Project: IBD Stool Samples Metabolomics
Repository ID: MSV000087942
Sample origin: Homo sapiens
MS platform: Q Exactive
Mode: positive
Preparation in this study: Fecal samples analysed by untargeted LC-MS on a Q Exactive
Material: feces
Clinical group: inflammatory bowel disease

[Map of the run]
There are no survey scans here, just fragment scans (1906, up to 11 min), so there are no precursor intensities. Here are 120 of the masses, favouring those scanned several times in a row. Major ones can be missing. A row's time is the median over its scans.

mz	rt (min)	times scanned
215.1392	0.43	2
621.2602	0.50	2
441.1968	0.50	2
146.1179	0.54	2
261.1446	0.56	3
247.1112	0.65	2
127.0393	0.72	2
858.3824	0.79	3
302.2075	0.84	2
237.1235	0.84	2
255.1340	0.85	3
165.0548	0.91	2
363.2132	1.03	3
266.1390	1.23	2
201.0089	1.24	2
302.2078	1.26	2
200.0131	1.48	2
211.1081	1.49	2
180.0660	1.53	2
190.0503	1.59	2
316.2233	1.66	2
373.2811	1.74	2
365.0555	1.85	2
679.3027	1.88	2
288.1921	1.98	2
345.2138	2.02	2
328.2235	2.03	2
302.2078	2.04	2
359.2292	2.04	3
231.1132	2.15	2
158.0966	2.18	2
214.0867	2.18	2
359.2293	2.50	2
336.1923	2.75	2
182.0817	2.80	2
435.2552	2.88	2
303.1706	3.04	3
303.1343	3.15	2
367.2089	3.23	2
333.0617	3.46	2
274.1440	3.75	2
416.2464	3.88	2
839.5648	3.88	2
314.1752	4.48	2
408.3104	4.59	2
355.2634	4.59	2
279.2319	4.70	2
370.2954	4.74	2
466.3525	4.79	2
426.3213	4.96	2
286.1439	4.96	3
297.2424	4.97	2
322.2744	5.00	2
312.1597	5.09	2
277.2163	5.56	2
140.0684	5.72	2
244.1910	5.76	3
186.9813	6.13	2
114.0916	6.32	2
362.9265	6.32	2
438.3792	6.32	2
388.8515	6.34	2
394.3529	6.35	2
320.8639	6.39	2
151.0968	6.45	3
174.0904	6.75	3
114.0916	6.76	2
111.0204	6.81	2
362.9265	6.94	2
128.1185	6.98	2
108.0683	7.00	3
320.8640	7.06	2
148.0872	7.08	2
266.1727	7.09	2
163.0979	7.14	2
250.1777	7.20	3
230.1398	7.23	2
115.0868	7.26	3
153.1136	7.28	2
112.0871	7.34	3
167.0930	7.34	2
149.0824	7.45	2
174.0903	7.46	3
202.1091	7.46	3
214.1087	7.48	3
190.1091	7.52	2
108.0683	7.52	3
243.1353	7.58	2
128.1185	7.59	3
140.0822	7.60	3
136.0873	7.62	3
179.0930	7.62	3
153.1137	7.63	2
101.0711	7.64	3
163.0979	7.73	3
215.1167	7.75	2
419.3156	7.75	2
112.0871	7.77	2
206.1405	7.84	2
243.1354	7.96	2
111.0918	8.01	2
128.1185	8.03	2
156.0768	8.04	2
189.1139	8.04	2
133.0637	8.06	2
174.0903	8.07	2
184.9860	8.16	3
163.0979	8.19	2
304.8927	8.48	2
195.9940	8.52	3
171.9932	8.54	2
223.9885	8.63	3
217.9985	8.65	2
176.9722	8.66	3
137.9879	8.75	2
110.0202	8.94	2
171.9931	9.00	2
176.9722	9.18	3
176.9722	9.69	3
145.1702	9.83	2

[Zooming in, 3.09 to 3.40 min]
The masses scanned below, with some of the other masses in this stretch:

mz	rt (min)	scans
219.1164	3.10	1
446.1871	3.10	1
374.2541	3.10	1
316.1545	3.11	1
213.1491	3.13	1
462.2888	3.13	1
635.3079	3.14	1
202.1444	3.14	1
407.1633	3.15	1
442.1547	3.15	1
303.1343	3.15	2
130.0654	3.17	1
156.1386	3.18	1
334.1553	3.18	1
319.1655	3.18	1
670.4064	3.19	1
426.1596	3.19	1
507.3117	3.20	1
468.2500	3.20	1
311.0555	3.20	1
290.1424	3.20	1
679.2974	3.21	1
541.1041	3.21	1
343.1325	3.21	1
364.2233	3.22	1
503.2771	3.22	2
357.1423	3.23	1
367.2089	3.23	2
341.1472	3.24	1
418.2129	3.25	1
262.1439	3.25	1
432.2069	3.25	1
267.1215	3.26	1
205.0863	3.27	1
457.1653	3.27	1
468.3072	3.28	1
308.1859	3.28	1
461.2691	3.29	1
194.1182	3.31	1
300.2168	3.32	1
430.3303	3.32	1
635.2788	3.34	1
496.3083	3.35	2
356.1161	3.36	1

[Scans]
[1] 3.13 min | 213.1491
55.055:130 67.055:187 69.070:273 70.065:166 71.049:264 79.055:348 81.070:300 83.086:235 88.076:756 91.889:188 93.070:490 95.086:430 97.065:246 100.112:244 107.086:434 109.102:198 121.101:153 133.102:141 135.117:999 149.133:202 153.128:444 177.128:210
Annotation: Losses from the precursor: 2 H2O to 177.128, C2H4O2 to 153.128, CH2O2 + H2O to 149.133. By mass alone: 153.128 C10H17O+, 149.133 C11H17+, 135.117 C10H15+, 121.101 C9H13+, 109.102 C8H13+, 107.086 C8H11+, 97.065 C6H9O+, 95.086 C7H11+, 93.070 C7H9+, 83.086 C6H11+, 81.070 C6H9+, 79.055 C6H7+, 71.049 C4H7O+, 69.070 C5H9+, 67.055 C5H7+, 55.055 C4H7+. No formula scored well. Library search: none.

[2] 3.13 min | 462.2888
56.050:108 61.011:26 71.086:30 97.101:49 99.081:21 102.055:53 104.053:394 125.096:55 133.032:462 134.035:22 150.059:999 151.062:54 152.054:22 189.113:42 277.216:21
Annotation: Tentative composition C23H44NO6S+. (p = 0.72).
Peak formulas, by exact mass: m/z 56.050 C3H6N+; m/z 97.101 C7H13+; m/z 102.055 C4H8NO2+; m/z 104.053 C4H10NS+; m/z 125.096 C8H13O+; m/z 133.032 C5H9O2S+; m/z 150.059 C5H12NO2S+; m/z 189.113 C9H17O4+

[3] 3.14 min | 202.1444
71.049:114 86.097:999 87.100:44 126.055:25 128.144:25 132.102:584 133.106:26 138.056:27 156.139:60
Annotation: Ion C10H20NO3+, likely [M+H]+ of C10H19NO3; structure open. (p = 1.00).
Peak formulas, by exact mass: m/z 71.049 C4H7O+; m/z 86.097 C5H12N+; m/z 132.102 C6H14NO2+ (C4H6O lost); m/z 156.139 C9H18NO+ (CH2O2 lost)

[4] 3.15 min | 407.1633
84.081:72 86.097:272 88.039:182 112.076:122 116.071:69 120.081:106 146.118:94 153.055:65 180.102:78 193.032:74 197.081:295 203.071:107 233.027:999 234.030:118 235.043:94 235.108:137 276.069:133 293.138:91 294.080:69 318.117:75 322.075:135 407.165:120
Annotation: Ion C20H27N2O5S+, likely [M+H]+ of C20H26N2O5S; structure open. (p = 0.91).
Peak formulas, by exact mass: m/z 84.081 C5H10N+; m/z 86.097 C5H12N+; m/z 88.039 C3H6NO2+; m/z 112.076 C6H10NO+; m/z 116.071 C5H10NO2+; m/z 120.081 C8H10N+; m/z 146.118 C7H16NO2+; m/z 153.055 C8H9O3+; m/z 180.102 C10H14NO2+; m/z 193.032 C10H9O2S+; m/z 197.081 C10H13O4+; m/z 203.071 C12H11O3+; m/z 233.027 C12H9O3S+; m/z 235.043 C12H11O3S+; m/z 235.108 C12H15N2O3+; m/z 276.069 C14H14NO3S+; m/z 293.138 C16H21O5+; m/z 294.080 C14H16NO4S+; m/z 318.117 C17H20NO3S+ (C3H7NO2 lost); m/z 322.075 C15H16NO5S+ (C5H11N lost); m/z 407.165 C20H27N2O5S+ precursor

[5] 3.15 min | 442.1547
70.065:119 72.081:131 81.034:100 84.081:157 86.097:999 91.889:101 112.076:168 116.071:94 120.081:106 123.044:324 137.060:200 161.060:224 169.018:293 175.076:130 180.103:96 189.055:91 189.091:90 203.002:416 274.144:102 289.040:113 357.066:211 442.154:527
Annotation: Likely CCOC1=CC(=Cc2c(N)n3nc(CC(=O)N4CCCCC4)sc3nc2=O)C=CC1=O (C21H23N5O4S, [M+H]+). (p = 0.70).
Possible structures for C21H23N5O4S [M+H]+ (probability): CCOC1=CC(=Cc2c(N)n3nc(CC(=O)N4CCCCC4)sc3nc2=O)C=CC1=O (70%); something else (30%)
Peak formulas, by exact mass: m/z 70.065 C4H8N+; m/z 72.081 C4H10N+; m/z 81.034 C5H5O+; m/z 84.081 C5H10N+ tetrahydropyridinium (piperidine type); m/z 86.097 C5H12N+ from *N1CCCCC1; m/z 112.076 C6H10NO+ from *C(=O)N1CCCCC1; m/z 116.071 C5H10NO2+; m/z 120.081 C8H10N+; m/z 123.044 C7H7O2+; m/z 137.060 C8H9O2+; m/z 161.060 C10H9O2+; m/z 169.018 C5H5N4OS+; m/z 175.076 C11H11O2+; m/z 180.103 C10H14NO2+; m/z 189.055 C11H9O3+; m/z 189.091 C12H13O2+; m/z 274.144 C16H20NO3+; m/z 289.040 C12H9N4O3S+; m/z 357.066 C16H13N4O4S+ (C5H11N lost); m/z 442.154 C21H24N5O4S+ precursor

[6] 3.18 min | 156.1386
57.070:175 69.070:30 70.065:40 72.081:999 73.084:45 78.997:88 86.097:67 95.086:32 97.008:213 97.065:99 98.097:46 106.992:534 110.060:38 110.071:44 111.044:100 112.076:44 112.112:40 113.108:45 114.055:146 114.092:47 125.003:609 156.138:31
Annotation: Ion C9H18NO+, likely [M+H]+ of C9H17NO; structure open. Much of the strong signal is not assigned to this ion.

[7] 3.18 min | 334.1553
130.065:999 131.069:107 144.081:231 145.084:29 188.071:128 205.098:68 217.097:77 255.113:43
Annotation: [M+H]+ of C20H19N3O2; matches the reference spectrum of c12ccccc1[nH]cc2CC(NCc1c[nH]c2ccccc12)C(=O)O. A positional isomer or stereoisomer could give the same spectrum.
Peak formulas, by exact mass: m/z 130.065 C9H8N+ indolylmethyl (quinolinium); m/z 144.081 C10H10N+; m/z 188.071 C11H10NO2+ from *C(Cc1c[nH]c2ccccc12)C(=O)O; m/z 205.098 C11H13N2O2+; m/z 217.097 C12H13N2O2+

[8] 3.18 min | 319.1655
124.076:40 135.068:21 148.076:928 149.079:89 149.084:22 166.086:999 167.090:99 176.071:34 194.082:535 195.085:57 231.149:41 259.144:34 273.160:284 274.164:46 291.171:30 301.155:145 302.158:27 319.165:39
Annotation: Ion formula C17H23N2O4+; adduct and structure open. (p = 1.00).
Peak formulas, by exact mass: m/z 124.076 C7H10NO+; m/z 148.076 C9H10NO+; m/z 166.086 C9H12NO2+; m/z 194.082 C10H12NO3+; m/z 231.149 C14H19N2O+ (C3H4O3 lost); m/z 273.160 C16H21N2O2+ (CH2O2 lost); m/z 301.155 C17H21N2O3+ (H2O lost); m/z 319.165 C17H23N2O4+ precursor

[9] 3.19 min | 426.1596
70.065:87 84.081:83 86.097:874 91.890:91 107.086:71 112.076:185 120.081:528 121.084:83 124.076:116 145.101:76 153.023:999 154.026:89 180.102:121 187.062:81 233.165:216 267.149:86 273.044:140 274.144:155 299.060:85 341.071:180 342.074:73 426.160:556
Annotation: By mass alone: 145.101 C11H13+, 124.076 C7H10NO+, 120.081 C8H10N+, 112.076 C6H10NO+, 107.086 C8H11+, 86.097 C5H12N+, 84.081 C5H10N+, 70.065 C4H8N+. No formula scored well. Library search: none.

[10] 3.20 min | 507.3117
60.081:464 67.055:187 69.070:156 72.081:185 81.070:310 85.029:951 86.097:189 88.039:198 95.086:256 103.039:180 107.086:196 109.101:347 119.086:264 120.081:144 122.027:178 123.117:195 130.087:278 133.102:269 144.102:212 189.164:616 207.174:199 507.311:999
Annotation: By mass alone: 144.102 C7H14NO2+, 133.102 C10H13+, 130.087 C6H12NO2+, 123.117 C9H15+, 120.081 C8H10N+, 119.086 C9H11+, 109.101 C8H13+, 107.086 C8H11+, 103.039 C4H7O3+, 95.086 C7H11+, 88.039 C3H6NO2+, 86.097 C5H12N+, 85.029 C4H5O2+, 81.070 C6H9+, 72.081 C4H10N+, 69.070 C5H9+, 67.055 C5H7+, 60.081 C3H10N+. No formula scored well. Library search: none.

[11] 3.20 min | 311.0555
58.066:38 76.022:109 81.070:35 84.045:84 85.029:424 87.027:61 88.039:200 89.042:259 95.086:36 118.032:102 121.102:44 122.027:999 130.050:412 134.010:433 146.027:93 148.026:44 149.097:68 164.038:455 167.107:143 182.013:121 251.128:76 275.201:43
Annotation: Tentatively CSCCCNC(=S)SCC(NC(C)=O)C(=O)O (C10H18N2O3S3, [M+H]+). (p = 0.62). Class: Carboxylic acids and derivatives.
Possible structures for C10H18N2O3S3 [M+H]+ (probability): CSCCCNC(=S)SCC(NC(C)=O)C(=O)O (62%); something else (38%)
Peak formulas, by exact mass: m/z 76.022 C2H6NS+; m/z 84.045 C4H6NO+; m/z 85.029 C4H5O2+; m/z 87.027 C4H7S+; m/z 88.039 C3H6NO2+; m/z 89.042 C4H9S+; m/z 118.032 C4H8NOS+; m/z 121.102 C9H13+; m/z 122.027 C3H8NO2S+; m/z 130.050 C5H8NO3+; m/z 134.010 C4H8NS2+; m/z 146.027 C5H8NO2S+; m/z 148.026 C5H10NS2+; m/z 149.097 C10H13O+; m/z 164.038 C5H10NO3S+; m/z 167.107 C10H15O2+; m/z 182.013 C5H12NS3+

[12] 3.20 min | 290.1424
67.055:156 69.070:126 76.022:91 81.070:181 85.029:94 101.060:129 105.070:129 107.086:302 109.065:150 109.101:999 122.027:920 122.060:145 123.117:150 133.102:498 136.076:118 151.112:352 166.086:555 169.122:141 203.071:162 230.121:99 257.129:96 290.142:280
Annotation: Ion C13H24NO4S+, likely [M+H]+ of C13H23NO4S; structure open. (p = 0.90).
Peak formulas, by exact mass: m/z 67.055 C5H7+; m/z 69.070 C5H9+; m/z 76.022 C2H6NS+; m/z 81.070 C6H9+; m/z 85.029 C4H5O2+; m/z 101.060 C5H9O2+; m/z 105.070 C8H9+; m/z 107.086 C8H11+; m/z 109.065 C7H9O+; m/z 109.101 C8H13+; m/z 122.027 C3H8NO2S+; m/z 122.060 C7H8NO+; m/z 123.117 C9H15+; m/z 133.102 C10H13+; m/z 136.076 C8H10NO+; m/z 151.112 C10H15O+; m/z 166.086 C9H12NO2+; m/z 169.122 C10H17O2+; m/z 230.121 C11H20NO2S+ (C2H4O2 lost); m/z 290.142 C13H24NO4S+ precursor

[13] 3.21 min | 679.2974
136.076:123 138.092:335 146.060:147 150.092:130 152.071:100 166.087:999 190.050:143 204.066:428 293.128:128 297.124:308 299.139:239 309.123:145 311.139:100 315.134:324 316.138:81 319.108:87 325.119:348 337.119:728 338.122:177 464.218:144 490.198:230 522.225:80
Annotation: Tentatively Hv-NCC-1, COC(=O)C1C(=O)c2c([nH]c(Cc3[nH]c(C=O)c(C)c3CCO)c2C)C1c1[nH]c(CC2NC(=O)C(C(O)CO)=C2C)c(C)c1CCC(=O)O or a related isomer (C35H42N4O10, [M+H]+). (p = 0.52). Class: Tetrapyrroles and derivatives.
Possible structures for C35H42N4O10 [M+H]+ (probability): Hv-NCC-1, COC(=O)C1C(=O)c2c([nH]c(Cc3[nH]c(C=O)c(C)c3CCO)c2C)C1c1[nH]c(CC2NC(=O)C(C(O)CO)=C2C)c(C)c1CCC(=O)O (34%); COC(=O)CCc1c(C2c3[nH]c(Cc4[nH]c(C=O)c(C)c4CCO)c(C)c3C(=O)C2C(=O)O)[nH]c(CC2NC(=O)C(C(O)CO)=C2C)c1C (in silico) (3%); something else (63%)
Peak formulas, by exact mass: m/z 136.076 C8H10NO+; m/z 138.092 C8H12NO+; m/z 146.060 C9H8NO+; m/z 150.092 C9H12NO+; m/z 152.071 C8H10NO2+; m/z 166.087 C9H12NO2+; m/z 190.050 C10H8NO3+; m/z 204.066 C11H10NO3+; m/z 293.128 C18H17N2O2+; m/z 297.124 C17H17N2O3+; m/z 299.139 C17H19N2O3+; m/z 309.123 C18H17N2O3+; m/z 311.139 C18H19N2O3+; m/z 315.134 C17H19N2O4+; m/z 319.108 C19H15N2O3+; m/z 325.119 C18H17N2O4+; m/z 337.119 C19H17N2O4+; m/z 464.218 C26H30N3O5+; m/z 490.198 C27H28N3O6+; m/z 522.225 C28H32N3O7+

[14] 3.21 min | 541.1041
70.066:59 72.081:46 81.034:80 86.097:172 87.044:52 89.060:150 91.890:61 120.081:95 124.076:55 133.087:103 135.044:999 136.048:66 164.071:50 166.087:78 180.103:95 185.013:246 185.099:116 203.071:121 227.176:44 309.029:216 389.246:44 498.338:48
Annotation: By mass alone: 166.087 C9H12NO2+, 133.087 C6H13O3+, 124.076 C7H10NO+, 120.081 C8H10N+, 89.060 C4H9O2+, 87.044 C4H7O2+, 86.097 C5H12N+, 81.034 C5H5O+, 70.066 C4H8N+. No formula scored well. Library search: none.

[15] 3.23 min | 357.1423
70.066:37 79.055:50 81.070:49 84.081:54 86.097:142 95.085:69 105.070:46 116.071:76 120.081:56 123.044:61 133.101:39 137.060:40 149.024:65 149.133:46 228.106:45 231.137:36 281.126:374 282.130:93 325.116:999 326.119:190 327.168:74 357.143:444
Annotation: Ion C17H22N2NaO5+, likely [M+Na]+ of C17H22N2O5; structure open. Another ion of the same compound would help confirm this. (p = 0.90).
Peak formulas, by exact mass: m/z 79.055 C6H7+; m/z 81.070 C6H9+; m/z 84.081 C5H10N+; m/z 86.097 C5H12N+; m/z 95.085 C7H11+; m/z 105.070 C8H9+; m/z 116.071 C5H10NO2+; m/z 120.081 C8H10N+; m/z 123.044 C7H7O2+; m/z 149.024 C8H5O3+; m/z 149.133 C11H17+; m/z 281.126 C15H18N2NaO2+ (C2H4O3 lost); m/z 325.116 C16H18N2NaO4+ (CH4O lost); m/z 357.143 C17H22N2NaO5+ precursor

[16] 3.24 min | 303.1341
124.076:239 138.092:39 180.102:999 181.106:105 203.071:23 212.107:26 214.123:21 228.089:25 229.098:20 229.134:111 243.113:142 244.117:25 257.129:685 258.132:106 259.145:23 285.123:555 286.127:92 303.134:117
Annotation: Ion C16H19N2O4+, likely [M+H]+ of C16H18N2O4; structure open. (p = 0.92).
Possible structures for C16H18N2O4 [M+H]+ (probability): C=CC1=C(C)C(=CC2=C(C)C(CCC(=O)O)C(=O)N2)NC1=O (17%); something else (83%)
Peak formulas, by exact mass: m/z 124.076 C7H10NO+; m/z 180.102 C10H14NO2+; m/z 229.134 C14H17N2O+ (C2H2O3 lost); m/z 243.113 C14H15N2O2+ (C2H4O2 lost); m/z 257.129 C15H17N2O2+ (CH2O2 lost); m/z 285.123 C16H17N2O3+ (H2O lost); m/z 303.134 C16H19N2O4+ precursor

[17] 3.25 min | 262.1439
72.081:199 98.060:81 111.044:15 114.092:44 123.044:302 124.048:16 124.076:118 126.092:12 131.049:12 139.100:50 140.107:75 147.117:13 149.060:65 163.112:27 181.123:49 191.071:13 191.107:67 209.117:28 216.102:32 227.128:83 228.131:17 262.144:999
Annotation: Ion C15H20NO3+, likely [M+H]+ of C15H19NO3; structure open. (p = 0.93).
Possible structures for C15H19NO3 [M+H]+ (probability): O=C(C=CCCc1ccc(O)c(O)c1)N1CCCC1 (in silico) (18%); something else (82%)
Peak formulas, by exact mass: m/z 72.081 C4H10N+; m/z 98.060 C5H8NO+; m/z 111.044 C6H7O2+; m/z 114.092 C6H12NO+; m/z 123.044 C7H7O2+; m/z 124.076 C7H10NO+; m/z 126.092 C7H12NO+; m/z 140.107 C8H14NO+; m/z 147.117 C11H15+; m/z 149.060 C9H9O2+; m/z 163.112 C11H15O+ (C4H5NO2 lost); m/z 181.123 C11H17O2+ (C4H3NO lost); m/z 191.071 C11H11O3+ (C4H9N lost); m/z 191.107 C12H15O2+ (C3H5NO lost); m/z 209.117 C12H17O3+ (C3H3N lost); m/z 216.102 C13H14NO2+ (C2H6O lost); m/z 262.144 C15H20NO3+ precursor

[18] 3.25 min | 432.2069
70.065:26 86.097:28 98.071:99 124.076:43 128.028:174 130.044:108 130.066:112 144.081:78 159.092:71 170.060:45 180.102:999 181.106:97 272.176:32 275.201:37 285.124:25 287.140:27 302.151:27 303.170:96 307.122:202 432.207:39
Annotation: Tentative formulas, best first: C21H30N5O3S+, score 0.56. The first would be C21H29N5O3S as [M+H]+. If C21H30N5O3S+: assigned product ions: 307.122 C14H19N4O2S+, 303.170 C17H23N2O3+, 180.102 C10H14NO2+, 159.092 C10H11N2+, 144.081 C10H10N+, 130.066 C9H8N+, 130.044 C4H8N3S+, 128.028 C4H6N3S+, 124.076 C7H10NO+, 98.071 C4H8N3+. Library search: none.

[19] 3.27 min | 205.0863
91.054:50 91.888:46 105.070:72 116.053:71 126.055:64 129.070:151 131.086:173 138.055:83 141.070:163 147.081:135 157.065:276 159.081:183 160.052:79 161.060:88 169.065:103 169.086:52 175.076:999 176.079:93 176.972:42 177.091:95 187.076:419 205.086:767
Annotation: Ion formula C12H13O3+; adduct and structure open. (p = 1.00).
Peak formulas, by exact mass: m/z 91.054 C7H7+; m/z 105.070 C8H9+; m/z 129.070 C10H9+ (C2H4O3 lost); m/z 131.086 C10H11+ (C2H2O3 lost); m/z 141.070 C11H9+ (CH2O2 + H2O lost); m/z 147.081 C10H11O+ (C2H2O2 lost); m/z 157.065 C11H9O+ (CH4O2 lost); m/z 159.081 C11H11O+ (CH2O2 lost); m/z 161.060 C10H9O2+ (C2H4O lost); m/z 169.065 C12H9O+ (2 H2O lost); m/z 175.076 C11H11O2+ (CH2O lost); m/z 177.091 C11H13O2+ (CO lost); m/z 187.076 C12H11O2+ (H2O lost); m/z 205.086 C12H13O3+ precursor

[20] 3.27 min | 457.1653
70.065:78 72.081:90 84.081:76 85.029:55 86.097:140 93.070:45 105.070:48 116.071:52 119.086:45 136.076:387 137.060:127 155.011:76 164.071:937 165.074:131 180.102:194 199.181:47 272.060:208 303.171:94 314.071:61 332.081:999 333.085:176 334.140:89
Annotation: Tentative composition C21H25N6O4S+. (p = 0.66).
Peak formulas, by exact mass: m/z 70.065 C4H8N+; m/z 72.081 C4H10N+; m/z 84.081 C5H10N+; m/z 85.029 C4H5O2+; m/z 86.097 C5H12N+; m/z 93.070 C7H9+; m/z 105.070 C8H9+; m/z 116.071 C5H10NO2+; m/z 119.086 C9H11+; m/z 136.076 C8H10NO+; m/z 164.071 C9H10NO2+; m/z 180.102 C10H14NO2+; m/z 272.060 C12H10N5OS+; m/z 303.171 C17H23N2O3+; m/z 314.071 C14H12N5O2S+; m/z 332.081 C14H14N5O3S+

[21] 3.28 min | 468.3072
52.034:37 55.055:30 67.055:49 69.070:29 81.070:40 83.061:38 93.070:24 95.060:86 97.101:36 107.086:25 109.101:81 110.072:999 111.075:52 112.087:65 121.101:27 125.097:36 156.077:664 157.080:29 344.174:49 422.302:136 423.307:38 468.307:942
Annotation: Ion C24H42N3O6+, likely [M+H]+ of C24H41N3O6; structure open. (p = 0.95).
Peak formulas, by exact mass: m/z 67.055 C5H7+; m/z 81.070 C6H9+; m/z 95.060 C5H7N2+; m/z 109.101 C8H13+; m/z 110.072 C5H8N3+; m/z 112.087 C5H10N3+; m/z 156.077 C6H10N3O2+; m/z 422.302 C23H40N3O4+ (CH2O2 lost); m/z 468.307 C24H42N3O6+ precursor

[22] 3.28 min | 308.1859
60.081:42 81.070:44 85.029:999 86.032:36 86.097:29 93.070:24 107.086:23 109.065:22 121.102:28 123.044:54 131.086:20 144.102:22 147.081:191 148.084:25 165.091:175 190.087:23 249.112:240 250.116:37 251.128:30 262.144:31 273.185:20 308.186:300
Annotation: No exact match. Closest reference: Benzoyl-carnitine, C[N+](C)(C)CC(CC(=O)O)OC(=O)c1ccccc1 ([M]+ 266.1387), shifted by +42.0470 (+C3H6). (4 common, 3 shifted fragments) Ion formula C17H26NO4+. The scaffold is a hypothesis.
Peak formulas, by exact mass: m/z 60.081 C3H10N+; m/z 85.029 C4H5O2+; m/z 123.044 C7H7O2+; m/z 144.102 C7H14NO2+; m/z 147.081 C10H11O+; m/z 165.091 C10H13O2+; m/z 249.112 C14H17O4+ (C3H9N lost); m/z 308.186 C17H26NO4+ precursor

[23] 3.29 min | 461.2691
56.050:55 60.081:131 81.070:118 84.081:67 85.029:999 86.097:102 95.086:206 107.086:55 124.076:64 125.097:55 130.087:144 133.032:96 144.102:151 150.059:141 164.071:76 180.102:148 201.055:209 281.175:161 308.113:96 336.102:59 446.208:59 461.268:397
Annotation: By mass alone: 144.102 C7H14NO2+, 130.087 C6H12NO2+, 125.097 C8H13O+, 124.076 C7H10NO+, 107.086 C8H11+, 95.086 C7H11+, 86.097 C5H12N+, 85.029 C4H5O2+, 84.081 C5H10N+, 81.070 C6H9+, 60.081 C3H10N+, 56.050 C3H6N+. Tentative formulas, best first: C22H41N2O6S+, score 0.09. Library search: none.

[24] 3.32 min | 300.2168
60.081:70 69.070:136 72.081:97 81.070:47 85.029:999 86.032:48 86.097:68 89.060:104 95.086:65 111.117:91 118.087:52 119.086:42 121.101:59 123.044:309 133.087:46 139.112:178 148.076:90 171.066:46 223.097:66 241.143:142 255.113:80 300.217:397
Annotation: Lipid: CAR 9:1 (C16H29NO4, [M+H]+).
Peak formulas, by exact mass: m/z 60.081 C3H10N+; m/z 69.070 C5H9+; m/z 72.081 C4H10N+; m/z 81.070 C6H9+; m/z 85.029 C4H5O2+; m/z 86.097 C5H12N+; m/z 95.086 C7H11+; m/z 111.117 C8H15+; m/z 118.087 C5H12NO2+; m/z 119.086 C9H11+; m/z 121.101 C9H13+; m/z 123.044 C7H7O2+; m/z 139.112 C9H15O+; m/z 148.076 C9H10NO+; m/z 171.066 C8H11O4+; m/z 241.143 C13H21O4+ (C3H9N lost); m/z 300.217 C16H30NO4+ precursor

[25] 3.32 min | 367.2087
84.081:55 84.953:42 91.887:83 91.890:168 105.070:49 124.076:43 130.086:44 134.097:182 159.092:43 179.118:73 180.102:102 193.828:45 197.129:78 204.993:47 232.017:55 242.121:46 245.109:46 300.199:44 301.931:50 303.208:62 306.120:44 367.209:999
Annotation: By mass alone: 159.092 C10H11N2+, 134.097 C9H12N+, 130.086 C6H12NO2+, 124.076 C7H10NO+, 105.070 C8H9+, 84.081 C5H10N+. No formula scored well. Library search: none.

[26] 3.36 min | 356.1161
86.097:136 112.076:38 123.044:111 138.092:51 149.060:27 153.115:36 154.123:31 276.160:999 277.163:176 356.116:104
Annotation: Ion C16H22NO6S+, likely [M+H]+ of C16H21NO6S; structure open. (p = 0.94).
Possible structures for C16H21NO6S [M+H]+ (probability): O=C(C=CCCc1ccc(OS(=O)(=O)O)c(O)c1)N1CCCCC1 (in silico) (9%); O=C(C=CCCc1ccc(O)c(OS(=O)(=O)O)c1)N1CCCCC1 (in silico) (6%); something else (85%)
Peak formulas, by exact mass: m/z 86.097 C5H12N+; m/z 123.044 C7H7O2+; m/z 138.092 C8H12NO+; m/z 276.160 C16H22NO3+ (SO3 lost); m/z 356.116 C16H22NO6S+ precursor

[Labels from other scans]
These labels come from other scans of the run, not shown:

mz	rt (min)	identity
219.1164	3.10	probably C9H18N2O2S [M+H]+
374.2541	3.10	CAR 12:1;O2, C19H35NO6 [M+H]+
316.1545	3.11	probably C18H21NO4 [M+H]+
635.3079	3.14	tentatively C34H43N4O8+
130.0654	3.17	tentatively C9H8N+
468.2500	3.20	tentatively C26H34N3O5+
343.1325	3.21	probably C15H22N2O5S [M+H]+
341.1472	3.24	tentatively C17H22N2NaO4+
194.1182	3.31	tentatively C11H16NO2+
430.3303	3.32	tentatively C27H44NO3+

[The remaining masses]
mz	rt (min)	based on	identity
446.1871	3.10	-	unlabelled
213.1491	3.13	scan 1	unlabelled
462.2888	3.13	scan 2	tentatively C23H44NO6S+
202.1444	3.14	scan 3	probably C10H19NO3 [M+H]+
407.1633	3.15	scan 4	probably C20H26N2O5S [M+H]+
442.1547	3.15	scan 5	likely CCOC1=CC(=Cc2c(N)n3nc(CC(=O)N4CCCCC4)sc3nc2=O)C=CC1=O, C21H23N5O4S [M+H]+
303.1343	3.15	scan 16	probably C16H18N2O4 [M+H]+
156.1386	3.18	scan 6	probably C9H17NO [M+H]+ (the spectrum may be mixed)
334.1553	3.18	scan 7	putatively O=C(O)C(Cc1c[nH]c2ccccc12)NCc1c[nH]c2ccccc12, C20H19N3O2 [M+H]+
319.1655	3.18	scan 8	C17H23N2O4+
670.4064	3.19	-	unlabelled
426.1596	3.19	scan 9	unlabelled
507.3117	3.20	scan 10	unlabelled
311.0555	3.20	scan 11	tentatively CSCCCNC(=S)SCC(NC(C)=O)C(=O)O, C10H18N2O3S3 [M+H]+
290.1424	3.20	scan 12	probably C13H23NO4S [M+H]+
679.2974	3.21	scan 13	tentatively Hv-NCC-1 or an isomer, C35H42N4O10 [M+H]+
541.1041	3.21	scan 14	unlabelled
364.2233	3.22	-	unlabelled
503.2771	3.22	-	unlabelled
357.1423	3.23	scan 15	probably C17H22N2O5 [M+Na]+
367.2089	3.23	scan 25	unlabelled
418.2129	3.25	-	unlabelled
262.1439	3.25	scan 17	probably C15H19NO3 [M+H]+
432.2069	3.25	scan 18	unlabelled
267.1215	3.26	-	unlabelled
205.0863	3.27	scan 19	C12H13O3+
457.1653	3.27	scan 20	tentatively C21H25N6O4S+
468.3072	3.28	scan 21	probably C24H41N3O6 [M+H]+
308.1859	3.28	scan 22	C17H26NO4+
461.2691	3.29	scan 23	unlabelled
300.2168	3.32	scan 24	CAR 9:1, C16H29NO4 [M+H]+
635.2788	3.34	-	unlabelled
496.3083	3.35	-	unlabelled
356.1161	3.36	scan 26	probably C16H21NO6S [M+H]+